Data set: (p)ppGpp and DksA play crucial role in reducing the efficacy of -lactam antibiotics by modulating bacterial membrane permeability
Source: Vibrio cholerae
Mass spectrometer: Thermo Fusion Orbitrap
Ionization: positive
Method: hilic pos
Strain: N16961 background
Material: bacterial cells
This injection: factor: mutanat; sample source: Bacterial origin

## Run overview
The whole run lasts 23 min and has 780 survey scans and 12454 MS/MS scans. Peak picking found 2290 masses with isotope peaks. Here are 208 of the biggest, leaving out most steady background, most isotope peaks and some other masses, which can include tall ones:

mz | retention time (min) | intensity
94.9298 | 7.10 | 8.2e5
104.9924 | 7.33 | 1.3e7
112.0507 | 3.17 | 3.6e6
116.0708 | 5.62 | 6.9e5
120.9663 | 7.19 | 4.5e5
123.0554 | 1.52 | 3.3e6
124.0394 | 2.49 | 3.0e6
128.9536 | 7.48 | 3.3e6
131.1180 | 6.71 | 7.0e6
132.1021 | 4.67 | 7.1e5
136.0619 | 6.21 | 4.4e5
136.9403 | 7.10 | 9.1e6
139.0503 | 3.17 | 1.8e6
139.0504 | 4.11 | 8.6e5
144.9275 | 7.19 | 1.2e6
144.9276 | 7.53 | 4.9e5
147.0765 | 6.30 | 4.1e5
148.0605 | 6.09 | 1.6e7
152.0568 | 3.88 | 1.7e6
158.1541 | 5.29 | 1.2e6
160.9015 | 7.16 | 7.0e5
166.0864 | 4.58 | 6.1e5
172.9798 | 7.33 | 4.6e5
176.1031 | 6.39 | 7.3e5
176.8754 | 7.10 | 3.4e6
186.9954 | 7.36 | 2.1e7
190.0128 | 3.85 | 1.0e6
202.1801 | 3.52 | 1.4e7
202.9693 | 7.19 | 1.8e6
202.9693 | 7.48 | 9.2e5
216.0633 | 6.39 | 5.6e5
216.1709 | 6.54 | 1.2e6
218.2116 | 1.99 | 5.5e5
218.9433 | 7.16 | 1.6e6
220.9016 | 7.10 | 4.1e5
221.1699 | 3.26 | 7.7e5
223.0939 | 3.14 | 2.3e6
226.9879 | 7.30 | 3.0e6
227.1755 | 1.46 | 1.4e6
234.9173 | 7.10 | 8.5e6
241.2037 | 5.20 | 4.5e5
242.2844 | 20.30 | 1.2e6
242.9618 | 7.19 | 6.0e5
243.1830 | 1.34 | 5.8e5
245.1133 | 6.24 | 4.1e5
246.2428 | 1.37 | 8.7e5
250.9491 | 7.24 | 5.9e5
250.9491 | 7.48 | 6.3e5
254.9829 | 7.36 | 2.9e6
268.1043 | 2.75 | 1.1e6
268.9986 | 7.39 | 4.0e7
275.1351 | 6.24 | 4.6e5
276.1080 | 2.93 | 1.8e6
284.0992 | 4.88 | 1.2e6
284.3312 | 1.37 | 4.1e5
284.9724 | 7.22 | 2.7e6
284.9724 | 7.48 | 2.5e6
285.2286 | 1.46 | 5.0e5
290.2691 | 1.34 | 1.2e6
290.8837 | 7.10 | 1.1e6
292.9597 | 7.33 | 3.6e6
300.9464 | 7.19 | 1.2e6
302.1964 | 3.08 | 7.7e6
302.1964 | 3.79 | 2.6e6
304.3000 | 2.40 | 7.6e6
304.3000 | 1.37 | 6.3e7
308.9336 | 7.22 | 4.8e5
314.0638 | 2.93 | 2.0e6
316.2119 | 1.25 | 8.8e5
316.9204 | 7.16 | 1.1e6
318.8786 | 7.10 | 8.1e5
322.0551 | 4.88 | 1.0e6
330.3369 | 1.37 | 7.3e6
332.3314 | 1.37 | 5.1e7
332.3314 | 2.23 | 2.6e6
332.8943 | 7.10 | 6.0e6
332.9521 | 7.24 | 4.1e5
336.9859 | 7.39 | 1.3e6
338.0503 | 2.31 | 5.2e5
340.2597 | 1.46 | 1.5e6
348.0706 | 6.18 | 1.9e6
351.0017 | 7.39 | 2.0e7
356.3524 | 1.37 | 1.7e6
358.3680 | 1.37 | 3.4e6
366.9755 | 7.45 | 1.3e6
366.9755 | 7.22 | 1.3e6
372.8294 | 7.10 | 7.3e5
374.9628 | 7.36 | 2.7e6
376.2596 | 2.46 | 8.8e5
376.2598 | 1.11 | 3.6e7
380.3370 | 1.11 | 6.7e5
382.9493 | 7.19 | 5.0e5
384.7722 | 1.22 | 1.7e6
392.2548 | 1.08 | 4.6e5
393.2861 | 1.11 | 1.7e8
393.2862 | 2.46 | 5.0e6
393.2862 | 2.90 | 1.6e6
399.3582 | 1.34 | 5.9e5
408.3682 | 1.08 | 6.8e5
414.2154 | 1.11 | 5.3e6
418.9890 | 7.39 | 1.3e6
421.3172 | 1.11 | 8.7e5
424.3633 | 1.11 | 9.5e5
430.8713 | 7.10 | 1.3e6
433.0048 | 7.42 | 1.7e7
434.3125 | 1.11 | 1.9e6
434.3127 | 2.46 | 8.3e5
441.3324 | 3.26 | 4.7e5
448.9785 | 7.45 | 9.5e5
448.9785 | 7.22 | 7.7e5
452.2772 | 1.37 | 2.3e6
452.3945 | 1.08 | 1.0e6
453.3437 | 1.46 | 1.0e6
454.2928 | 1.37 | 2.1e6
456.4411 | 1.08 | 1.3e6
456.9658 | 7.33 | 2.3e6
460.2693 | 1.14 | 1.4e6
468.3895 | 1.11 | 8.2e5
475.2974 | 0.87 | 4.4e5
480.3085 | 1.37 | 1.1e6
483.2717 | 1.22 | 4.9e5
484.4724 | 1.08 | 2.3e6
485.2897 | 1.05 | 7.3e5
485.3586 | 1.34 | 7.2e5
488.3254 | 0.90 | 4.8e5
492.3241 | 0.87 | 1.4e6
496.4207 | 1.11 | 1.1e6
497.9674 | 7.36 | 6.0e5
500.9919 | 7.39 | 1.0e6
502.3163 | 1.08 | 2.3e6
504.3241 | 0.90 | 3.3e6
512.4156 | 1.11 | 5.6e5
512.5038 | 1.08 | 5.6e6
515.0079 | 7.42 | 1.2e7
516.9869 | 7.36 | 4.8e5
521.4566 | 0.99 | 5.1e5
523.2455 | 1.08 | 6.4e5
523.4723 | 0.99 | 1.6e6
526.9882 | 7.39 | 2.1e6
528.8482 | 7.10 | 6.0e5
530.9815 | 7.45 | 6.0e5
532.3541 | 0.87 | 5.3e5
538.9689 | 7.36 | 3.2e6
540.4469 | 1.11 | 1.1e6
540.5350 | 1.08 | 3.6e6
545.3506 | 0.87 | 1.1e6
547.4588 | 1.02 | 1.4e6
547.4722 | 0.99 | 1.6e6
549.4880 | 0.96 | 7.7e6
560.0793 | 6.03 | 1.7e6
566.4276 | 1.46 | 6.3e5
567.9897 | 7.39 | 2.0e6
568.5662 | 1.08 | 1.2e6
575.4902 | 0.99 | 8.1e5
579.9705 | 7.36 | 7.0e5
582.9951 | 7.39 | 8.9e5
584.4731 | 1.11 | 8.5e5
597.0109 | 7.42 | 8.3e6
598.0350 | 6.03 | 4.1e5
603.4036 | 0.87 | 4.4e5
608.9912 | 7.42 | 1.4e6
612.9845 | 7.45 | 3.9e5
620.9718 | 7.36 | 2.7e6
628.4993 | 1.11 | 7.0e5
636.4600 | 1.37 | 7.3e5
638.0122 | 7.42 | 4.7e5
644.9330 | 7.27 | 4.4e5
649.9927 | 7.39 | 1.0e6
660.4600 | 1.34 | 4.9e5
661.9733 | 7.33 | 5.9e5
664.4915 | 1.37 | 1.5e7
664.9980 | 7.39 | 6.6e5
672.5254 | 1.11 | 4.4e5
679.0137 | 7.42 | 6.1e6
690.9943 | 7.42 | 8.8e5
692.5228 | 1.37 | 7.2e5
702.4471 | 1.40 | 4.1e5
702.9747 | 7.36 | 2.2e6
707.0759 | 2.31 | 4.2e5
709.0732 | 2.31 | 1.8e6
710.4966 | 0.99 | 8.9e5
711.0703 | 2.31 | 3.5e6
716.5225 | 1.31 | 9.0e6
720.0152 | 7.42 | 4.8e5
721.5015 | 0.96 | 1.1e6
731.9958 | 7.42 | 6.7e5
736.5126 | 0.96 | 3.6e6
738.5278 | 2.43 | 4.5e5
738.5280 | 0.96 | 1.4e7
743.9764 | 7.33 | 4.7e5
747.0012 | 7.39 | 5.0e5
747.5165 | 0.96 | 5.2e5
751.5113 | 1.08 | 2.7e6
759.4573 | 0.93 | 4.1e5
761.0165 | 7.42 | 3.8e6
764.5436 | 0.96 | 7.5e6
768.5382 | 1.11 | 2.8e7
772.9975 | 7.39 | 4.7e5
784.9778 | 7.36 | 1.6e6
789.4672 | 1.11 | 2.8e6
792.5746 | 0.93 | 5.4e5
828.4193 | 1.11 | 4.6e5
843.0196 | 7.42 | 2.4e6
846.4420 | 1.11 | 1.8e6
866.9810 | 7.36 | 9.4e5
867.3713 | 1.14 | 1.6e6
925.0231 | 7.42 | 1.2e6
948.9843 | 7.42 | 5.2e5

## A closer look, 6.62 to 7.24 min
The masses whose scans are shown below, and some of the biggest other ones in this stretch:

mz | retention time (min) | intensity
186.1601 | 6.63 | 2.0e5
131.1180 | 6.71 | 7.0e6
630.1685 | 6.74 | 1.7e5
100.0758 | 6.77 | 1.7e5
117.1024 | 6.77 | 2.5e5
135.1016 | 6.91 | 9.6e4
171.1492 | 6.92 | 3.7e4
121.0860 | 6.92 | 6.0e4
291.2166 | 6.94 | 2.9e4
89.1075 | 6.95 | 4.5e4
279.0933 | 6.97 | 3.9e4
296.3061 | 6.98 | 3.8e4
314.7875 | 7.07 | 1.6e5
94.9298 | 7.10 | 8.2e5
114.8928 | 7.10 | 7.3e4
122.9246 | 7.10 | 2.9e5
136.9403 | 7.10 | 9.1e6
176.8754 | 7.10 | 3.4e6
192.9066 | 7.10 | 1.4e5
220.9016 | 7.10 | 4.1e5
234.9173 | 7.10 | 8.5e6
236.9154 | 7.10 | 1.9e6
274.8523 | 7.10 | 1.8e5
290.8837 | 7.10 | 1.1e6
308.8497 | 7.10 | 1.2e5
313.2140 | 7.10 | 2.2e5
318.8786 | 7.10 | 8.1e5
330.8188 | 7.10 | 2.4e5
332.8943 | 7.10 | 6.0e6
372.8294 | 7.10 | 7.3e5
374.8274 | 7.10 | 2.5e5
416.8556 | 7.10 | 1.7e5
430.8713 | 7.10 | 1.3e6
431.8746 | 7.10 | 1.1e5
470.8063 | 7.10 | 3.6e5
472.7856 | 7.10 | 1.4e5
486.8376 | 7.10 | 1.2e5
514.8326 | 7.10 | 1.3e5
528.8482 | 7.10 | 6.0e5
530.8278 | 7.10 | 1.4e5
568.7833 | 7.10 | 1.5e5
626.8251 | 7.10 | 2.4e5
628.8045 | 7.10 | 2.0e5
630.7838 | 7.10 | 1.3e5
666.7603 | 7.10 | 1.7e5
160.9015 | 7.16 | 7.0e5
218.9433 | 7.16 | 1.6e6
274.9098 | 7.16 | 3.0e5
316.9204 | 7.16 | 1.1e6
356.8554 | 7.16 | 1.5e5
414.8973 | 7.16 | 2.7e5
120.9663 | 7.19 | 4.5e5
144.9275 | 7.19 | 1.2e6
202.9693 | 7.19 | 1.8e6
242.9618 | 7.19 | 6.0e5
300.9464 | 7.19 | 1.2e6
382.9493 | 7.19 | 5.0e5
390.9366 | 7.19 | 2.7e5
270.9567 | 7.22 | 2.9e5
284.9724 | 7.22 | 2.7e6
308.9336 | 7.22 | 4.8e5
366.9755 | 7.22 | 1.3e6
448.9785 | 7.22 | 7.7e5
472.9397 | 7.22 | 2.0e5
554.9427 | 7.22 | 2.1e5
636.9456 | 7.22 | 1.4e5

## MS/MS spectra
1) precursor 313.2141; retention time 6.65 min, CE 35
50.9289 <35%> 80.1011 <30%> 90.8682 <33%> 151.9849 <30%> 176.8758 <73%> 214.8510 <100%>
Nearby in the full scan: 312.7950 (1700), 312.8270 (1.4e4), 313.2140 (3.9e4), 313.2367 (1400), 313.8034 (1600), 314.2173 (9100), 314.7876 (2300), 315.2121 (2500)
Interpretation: The ion is C16H34KO3+. This ion alone may not settle the call. Some main peaks are unassigned, so the spectrum may be mixed.

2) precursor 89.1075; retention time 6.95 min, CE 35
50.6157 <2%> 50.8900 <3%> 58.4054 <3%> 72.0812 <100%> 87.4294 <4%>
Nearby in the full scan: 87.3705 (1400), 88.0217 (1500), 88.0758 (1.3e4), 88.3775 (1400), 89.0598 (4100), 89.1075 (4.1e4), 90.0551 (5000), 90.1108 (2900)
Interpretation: C4H13N2+; most likely C4H12N2 as [M+H]+. No structure assigned. A better scan would help confirm this. Estimated probability 0.85.
Fragment ions: 72.0812 = C4H10N+ loss of NH3

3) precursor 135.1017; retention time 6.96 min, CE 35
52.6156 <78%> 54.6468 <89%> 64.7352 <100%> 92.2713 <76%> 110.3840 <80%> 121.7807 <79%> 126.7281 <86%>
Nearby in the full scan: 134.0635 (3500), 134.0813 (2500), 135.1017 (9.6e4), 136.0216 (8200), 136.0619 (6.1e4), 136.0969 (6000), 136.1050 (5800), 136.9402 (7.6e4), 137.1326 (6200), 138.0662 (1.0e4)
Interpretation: The ion is C6H15O3+. A better scan would help confirm this. Some main peaks are unassigned, so the spectrum may be mixed.

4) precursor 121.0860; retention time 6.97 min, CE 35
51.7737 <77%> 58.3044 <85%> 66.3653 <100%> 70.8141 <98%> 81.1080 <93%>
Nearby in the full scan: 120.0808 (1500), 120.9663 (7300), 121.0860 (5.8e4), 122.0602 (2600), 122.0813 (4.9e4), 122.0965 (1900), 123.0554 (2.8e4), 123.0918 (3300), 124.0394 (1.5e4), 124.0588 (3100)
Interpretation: The ion is C5H13O3+. This ion alone may not settle the call. Some main peaks are unassigned, so the spectrum may be mixed.

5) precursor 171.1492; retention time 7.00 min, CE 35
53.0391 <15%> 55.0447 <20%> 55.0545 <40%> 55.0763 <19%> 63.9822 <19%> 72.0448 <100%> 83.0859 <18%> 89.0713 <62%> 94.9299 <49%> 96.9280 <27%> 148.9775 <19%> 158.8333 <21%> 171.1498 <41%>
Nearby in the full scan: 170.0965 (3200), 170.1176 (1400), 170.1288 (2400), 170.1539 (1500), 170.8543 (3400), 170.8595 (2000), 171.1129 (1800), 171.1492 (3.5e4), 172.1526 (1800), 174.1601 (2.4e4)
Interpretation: Tentatively 3-Cyclohexyl-1,1-dimethylurea, CN(C)C(=O)NC1CCCCC1 (C9H18N2O, [M+H]+). Estimated probability 0.57.
Fragment ions: 171.1498 = C9H19N2O+ precursor; 89.0713 = C3H9N2O+ loss of C6H10; 83.0859 = C6H11+ loss of C3H8N2O; 72.0448 = C3H6NO+ loss of C6H13N; 55.0545 = C4H7+; 53.0391 = C4H5+
Possible structures for C9H18N2O [M+H]+ (probability): 3-Cyclohexyl-1,1-dimethylurea, CN(C)C(=O)NC1CCCCC1 57%; N,N,4,4,6-pentamethyl-5,6-dihydro-1,3-oxazin-2-amine, CC1CC(C)(C)N=C(N(C)C)O1 5%; something else 38%

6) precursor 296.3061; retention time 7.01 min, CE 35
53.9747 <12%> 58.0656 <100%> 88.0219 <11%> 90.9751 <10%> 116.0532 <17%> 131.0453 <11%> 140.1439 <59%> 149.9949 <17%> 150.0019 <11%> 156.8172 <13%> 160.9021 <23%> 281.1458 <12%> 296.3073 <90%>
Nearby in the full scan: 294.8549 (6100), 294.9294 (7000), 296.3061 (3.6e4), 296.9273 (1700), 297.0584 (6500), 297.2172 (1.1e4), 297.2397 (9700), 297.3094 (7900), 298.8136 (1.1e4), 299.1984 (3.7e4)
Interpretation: Tentative composition C18H38N3+. Estimated probability 0.77.
Fragment ions: 296.3073 = C18H38N3+ precursor; 140.1439 = C9H18N+; 58.0656 = C3H8N+

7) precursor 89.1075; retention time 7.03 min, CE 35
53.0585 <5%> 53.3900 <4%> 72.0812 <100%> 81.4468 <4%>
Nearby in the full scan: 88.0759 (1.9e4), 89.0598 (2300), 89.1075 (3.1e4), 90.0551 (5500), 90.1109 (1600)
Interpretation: C4H13N2+; most likely C4H12N2 as [M+H]+. No structure assigned. A better scan would help confirm this. Estimated probability 0.82.
Fragment ions: 72.0812 = C4H10N+ loss of NH3
Possible structures for C4H12N2 [M+H]+ (probability): Putrescine, NCCCCN 14%; N-Ethylethylenediamine, CCNCCN 4%; 1,1-Dimethylethylenediamine, CN(C)CCN 4%; 3-aminopropyl(methanidyl)azanium, [CH2-][NH2+]CCCN 3%; something else 75%

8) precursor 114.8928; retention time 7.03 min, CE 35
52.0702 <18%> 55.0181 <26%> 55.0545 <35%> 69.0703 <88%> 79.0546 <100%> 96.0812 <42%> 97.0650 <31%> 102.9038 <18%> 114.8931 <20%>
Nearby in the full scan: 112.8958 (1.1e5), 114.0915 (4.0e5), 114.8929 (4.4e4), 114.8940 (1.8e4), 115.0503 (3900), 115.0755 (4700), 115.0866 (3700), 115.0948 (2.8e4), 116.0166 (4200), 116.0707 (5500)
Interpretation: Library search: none. No formula scored well. The spectrum may be mixed.

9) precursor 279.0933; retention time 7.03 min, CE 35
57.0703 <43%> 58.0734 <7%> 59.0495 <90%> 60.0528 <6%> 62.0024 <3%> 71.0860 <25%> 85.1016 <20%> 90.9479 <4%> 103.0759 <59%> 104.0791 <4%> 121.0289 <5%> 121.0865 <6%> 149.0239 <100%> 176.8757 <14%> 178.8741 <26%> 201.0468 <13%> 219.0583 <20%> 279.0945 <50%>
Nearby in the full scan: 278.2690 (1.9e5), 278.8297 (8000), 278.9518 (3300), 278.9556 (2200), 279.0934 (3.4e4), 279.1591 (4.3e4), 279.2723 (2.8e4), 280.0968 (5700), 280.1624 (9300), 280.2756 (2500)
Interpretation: Tentative composition C18H16OP+. The spectrum may be mixed.

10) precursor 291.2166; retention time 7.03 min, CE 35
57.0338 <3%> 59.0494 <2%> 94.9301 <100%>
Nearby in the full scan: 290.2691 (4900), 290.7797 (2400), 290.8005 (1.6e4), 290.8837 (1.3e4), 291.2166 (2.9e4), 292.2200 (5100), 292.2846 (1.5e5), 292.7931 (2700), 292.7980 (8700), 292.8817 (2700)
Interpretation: Tentative composition C15H31O5+. A better scan would help confirm this. Some main peaks are unassigned, so the spectrum may be mixed. The spectrum may be mixed.

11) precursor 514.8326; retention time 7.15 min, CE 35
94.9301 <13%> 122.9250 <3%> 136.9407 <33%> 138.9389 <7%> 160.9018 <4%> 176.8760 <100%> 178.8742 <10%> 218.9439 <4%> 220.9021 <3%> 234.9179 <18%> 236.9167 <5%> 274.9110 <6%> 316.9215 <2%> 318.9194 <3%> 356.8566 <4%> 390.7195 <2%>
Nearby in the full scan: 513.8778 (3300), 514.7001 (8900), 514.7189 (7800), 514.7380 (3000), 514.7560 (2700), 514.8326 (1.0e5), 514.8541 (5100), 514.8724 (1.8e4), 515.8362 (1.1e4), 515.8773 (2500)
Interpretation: Likely inorganic or metal-containing ion. Estimated probability 0.80.

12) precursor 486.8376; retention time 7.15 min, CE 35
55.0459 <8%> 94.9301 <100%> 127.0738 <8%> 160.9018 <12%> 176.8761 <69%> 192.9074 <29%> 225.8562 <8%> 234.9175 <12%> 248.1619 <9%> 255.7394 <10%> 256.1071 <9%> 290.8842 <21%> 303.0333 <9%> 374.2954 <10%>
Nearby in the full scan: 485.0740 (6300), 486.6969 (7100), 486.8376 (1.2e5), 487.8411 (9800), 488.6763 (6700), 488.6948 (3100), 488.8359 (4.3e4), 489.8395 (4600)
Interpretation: Likely inorganic or metal-containing ion. Estimated probability 0.80.

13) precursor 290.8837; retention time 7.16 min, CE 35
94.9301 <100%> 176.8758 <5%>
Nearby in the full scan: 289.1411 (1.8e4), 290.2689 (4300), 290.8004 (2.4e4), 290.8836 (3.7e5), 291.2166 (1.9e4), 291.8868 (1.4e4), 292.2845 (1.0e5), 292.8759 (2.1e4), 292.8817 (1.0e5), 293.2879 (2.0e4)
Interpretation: Likely inorganic or metal-containing ion. Estimated probability 0.80.

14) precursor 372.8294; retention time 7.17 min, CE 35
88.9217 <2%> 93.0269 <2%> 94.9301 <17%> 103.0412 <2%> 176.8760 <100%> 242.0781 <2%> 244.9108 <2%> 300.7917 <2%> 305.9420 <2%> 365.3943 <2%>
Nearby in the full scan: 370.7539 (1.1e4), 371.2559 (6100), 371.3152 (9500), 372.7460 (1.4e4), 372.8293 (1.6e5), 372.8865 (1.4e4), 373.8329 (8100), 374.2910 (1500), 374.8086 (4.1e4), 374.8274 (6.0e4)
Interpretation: Likely inorganic or metal-containing ion. Estimated probability 0.65.

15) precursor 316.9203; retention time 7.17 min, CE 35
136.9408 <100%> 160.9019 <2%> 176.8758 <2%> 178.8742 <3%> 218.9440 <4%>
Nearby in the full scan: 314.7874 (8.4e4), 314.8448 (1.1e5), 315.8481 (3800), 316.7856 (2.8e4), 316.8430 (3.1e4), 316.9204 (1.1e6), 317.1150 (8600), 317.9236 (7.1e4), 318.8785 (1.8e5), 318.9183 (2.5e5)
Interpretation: Likely inorganic or metal-containing ion. Estimated probability 0.80.

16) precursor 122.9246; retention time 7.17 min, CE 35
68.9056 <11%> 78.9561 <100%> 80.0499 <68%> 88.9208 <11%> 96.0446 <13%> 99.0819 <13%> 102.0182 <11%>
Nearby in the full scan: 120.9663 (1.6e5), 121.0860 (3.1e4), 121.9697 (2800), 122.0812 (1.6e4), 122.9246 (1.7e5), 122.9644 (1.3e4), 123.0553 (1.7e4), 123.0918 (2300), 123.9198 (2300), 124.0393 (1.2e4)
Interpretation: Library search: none. No formula scored well.

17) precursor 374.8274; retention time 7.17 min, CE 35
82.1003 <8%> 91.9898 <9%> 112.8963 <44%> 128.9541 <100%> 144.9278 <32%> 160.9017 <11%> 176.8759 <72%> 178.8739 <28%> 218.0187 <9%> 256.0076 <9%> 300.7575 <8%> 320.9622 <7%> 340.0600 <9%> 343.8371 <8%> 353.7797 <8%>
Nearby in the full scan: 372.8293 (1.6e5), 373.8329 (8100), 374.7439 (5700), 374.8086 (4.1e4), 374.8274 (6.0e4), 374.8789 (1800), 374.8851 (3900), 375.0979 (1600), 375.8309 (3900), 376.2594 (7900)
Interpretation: Likely inorganic or metal-containing ion. Estimated probability 0.65. The spectrum may be mixed.

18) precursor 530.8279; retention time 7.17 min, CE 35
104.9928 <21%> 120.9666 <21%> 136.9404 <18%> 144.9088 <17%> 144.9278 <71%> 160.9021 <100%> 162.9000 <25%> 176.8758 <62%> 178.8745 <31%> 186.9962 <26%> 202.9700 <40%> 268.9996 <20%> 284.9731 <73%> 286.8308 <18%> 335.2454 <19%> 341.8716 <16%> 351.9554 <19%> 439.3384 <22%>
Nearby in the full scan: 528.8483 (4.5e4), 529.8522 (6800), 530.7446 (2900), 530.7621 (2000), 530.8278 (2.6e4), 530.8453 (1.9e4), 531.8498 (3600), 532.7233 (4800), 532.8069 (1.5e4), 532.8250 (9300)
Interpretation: Likely inorganic or metal-containing ion. Estimated probability 0.80.

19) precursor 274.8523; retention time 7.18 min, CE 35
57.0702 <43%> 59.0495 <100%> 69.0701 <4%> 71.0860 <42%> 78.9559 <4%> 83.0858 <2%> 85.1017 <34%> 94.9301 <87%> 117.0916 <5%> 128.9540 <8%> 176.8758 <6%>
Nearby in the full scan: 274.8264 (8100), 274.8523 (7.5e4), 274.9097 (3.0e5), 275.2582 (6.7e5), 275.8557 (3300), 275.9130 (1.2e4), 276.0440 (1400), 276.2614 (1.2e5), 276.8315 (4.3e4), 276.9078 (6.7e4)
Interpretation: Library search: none. No formula scored well. The spectrum may be mixed.

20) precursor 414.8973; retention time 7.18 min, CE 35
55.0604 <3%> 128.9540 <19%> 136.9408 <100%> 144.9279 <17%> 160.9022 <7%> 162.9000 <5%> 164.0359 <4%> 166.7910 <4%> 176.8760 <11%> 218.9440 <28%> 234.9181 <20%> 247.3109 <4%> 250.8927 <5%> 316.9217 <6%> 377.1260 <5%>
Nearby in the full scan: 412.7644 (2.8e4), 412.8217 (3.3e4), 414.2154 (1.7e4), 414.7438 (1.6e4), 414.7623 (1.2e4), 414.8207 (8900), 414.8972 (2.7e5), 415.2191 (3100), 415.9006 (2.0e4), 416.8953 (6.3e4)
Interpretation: Likely inorganic or metal-containing ion. Estimated probability 0.80.

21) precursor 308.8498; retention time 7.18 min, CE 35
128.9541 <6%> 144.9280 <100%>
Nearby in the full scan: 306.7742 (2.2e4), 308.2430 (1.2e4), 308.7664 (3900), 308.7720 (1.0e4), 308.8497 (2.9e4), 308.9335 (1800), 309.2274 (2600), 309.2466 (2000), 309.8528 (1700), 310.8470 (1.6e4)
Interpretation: Likely inorganic or metal-containing ion. A better scan would help confirm this. Estimated probability 0.78. The spectrum may be mixed.

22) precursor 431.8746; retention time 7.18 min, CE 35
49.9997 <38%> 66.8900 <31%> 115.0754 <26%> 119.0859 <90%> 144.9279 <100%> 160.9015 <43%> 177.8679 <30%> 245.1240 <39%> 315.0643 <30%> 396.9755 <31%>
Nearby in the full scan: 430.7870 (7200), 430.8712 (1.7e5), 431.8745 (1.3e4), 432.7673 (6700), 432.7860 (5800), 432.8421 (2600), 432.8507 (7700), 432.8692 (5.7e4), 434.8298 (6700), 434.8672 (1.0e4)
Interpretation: Likely inorganic or metal-containing ion. A better scan would help confirm this. Estimated probability 0.78.

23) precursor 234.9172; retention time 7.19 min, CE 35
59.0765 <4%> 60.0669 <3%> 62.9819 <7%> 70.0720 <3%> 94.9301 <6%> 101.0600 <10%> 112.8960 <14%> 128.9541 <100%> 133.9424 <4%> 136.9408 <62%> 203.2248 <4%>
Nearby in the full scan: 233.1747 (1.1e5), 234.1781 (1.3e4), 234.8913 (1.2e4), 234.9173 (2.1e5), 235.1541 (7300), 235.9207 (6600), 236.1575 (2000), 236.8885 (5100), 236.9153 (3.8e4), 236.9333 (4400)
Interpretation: Likely inorganic or metal-containing ion. Estimated probability 0.80.

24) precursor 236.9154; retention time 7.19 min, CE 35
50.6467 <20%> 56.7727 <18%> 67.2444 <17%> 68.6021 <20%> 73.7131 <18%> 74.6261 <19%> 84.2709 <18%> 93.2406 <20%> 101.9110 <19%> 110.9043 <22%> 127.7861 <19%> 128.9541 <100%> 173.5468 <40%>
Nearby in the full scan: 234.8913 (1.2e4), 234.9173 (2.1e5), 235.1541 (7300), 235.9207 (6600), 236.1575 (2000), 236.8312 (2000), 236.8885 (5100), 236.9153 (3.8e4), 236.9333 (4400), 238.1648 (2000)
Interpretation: Likely inorganic or metal-containing ion. A better scan would help confirm this. Estimated probability 0.78.

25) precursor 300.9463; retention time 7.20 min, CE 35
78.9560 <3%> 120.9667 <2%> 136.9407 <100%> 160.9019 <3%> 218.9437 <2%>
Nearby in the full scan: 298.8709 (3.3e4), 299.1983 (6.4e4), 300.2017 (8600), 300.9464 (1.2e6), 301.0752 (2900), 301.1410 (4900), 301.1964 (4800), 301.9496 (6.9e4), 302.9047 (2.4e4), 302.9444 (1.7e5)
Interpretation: Likely salt cluster ion: C6H9O6Na2K2+. Estimated probability 0.97.

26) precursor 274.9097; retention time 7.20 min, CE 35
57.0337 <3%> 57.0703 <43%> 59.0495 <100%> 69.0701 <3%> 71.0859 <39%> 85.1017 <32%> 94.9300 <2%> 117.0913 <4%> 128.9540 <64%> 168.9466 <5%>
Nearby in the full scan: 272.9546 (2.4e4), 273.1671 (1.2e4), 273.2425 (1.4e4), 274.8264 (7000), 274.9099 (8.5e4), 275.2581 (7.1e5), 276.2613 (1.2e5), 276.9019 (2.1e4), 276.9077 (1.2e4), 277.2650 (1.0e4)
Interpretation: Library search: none. No formula scored well. The spectrum may be mixed.

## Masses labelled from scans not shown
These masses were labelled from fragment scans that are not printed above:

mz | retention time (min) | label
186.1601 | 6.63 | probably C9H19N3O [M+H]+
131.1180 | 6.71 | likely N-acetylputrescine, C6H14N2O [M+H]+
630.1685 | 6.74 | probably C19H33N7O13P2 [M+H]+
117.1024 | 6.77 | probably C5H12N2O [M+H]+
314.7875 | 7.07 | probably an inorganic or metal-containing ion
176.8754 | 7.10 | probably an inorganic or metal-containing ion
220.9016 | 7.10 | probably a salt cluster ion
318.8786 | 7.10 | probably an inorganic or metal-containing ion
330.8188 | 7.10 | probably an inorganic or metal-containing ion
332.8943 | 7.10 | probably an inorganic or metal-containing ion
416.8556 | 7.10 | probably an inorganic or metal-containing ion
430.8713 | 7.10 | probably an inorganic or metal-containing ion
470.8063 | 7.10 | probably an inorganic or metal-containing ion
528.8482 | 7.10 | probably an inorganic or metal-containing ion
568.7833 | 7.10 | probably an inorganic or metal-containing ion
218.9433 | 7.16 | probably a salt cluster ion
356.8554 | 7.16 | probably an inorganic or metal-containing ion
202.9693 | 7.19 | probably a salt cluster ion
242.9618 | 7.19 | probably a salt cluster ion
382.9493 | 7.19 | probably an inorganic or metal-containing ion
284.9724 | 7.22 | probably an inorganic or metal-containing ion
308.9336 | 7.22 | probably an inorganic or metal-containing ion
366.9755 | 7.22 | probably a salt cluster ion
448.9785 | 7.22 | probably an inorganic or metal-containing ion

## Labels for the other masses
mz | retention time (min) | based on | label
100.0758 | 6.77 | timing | probably [M+H-NH3]+ of the molecule that gives 117.1024 (C5H12N2O)
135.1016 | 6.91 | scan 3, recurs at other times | probably C6H15O3+ (the spectrum may be mixed) (perhaps background, or a peak's tail)
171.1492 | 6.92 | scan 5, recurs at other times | tentatively 3-Cyclohexyl-1,1-dimethylurea, C9H18N2O [M+H]+ (perhaps background, or a peak's tail)
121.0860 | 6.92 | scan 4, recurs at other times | probably C5H13O3+ (the spectrum may be mixed) (perhaps background, or a peak's tail)
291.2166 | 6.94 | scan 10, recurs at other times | tentatively C15H31O5+ (the spectrum may be mixed) (perhaps background, or a peak's tail)
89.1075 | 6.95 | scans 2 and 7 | probably C4H12N2 [M+H]+
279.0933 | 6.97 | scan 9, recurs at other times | tentatively C18H16OP+ (the spectrum may be mixed) (perhaps background, or a peak's tail)
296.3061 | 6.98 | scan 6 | tentatively C18H38N3+
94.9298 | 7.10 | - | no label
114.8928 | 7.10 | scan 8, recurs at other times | no label (perhaps background, or a peak's tail)
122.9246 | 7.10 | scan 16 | no label
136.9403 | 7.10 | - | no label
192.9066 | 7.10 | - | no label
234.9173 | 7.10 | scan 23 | probably an inorganic or metal-containing ion
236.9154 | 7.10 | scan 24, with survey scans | probably an isotope peak of 234.9173
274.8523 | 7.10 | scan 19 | no label
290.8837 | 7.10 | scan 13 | probably an inorganic or metal-containing ion
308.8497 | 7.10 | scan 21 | probably an inorganic or metal-containing ion
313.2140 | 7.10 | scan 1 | probably C16H34KO3+ (the spectrum may be mixed)
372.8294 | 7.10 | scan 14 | probably an inorganic or metal-containing ion
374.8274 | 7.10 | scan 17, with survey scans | probably an isotope peak of 372.8294
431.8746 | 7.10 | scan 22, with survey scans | probably an isotope peak of 430.8713
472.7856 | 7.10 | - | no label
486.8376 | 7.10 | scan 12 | probably an inorganic or metal-containing ion
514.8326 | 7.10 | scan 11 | probably an inorganic or metal-containing ion
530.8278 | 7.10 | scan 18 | probably an inorganic or metal-containing ion
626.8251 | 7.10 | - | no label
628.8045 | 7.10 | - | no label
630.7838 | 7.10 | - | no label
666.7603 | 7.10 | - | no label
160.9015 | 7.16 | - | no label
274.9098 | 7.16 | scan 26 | no label
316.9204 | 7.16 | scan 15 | probably an inorganic or metal-containing ion
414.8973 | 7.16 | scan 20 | probably an inorganic or metal-containing ion
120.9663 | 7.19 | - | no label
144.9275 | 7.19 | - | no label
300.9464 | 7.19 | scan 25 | probably a salt cluster ion
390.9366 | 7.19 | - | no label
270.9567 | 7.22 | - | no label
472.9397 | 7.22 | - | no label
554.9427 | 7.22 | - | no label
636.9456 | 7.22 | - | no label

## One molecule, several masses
- At 6.77 min, 2 masses probably come from one molecule, C5H12N2O: 117.1024 [M+H]+ and 100.0758 [M+H-NH3]+.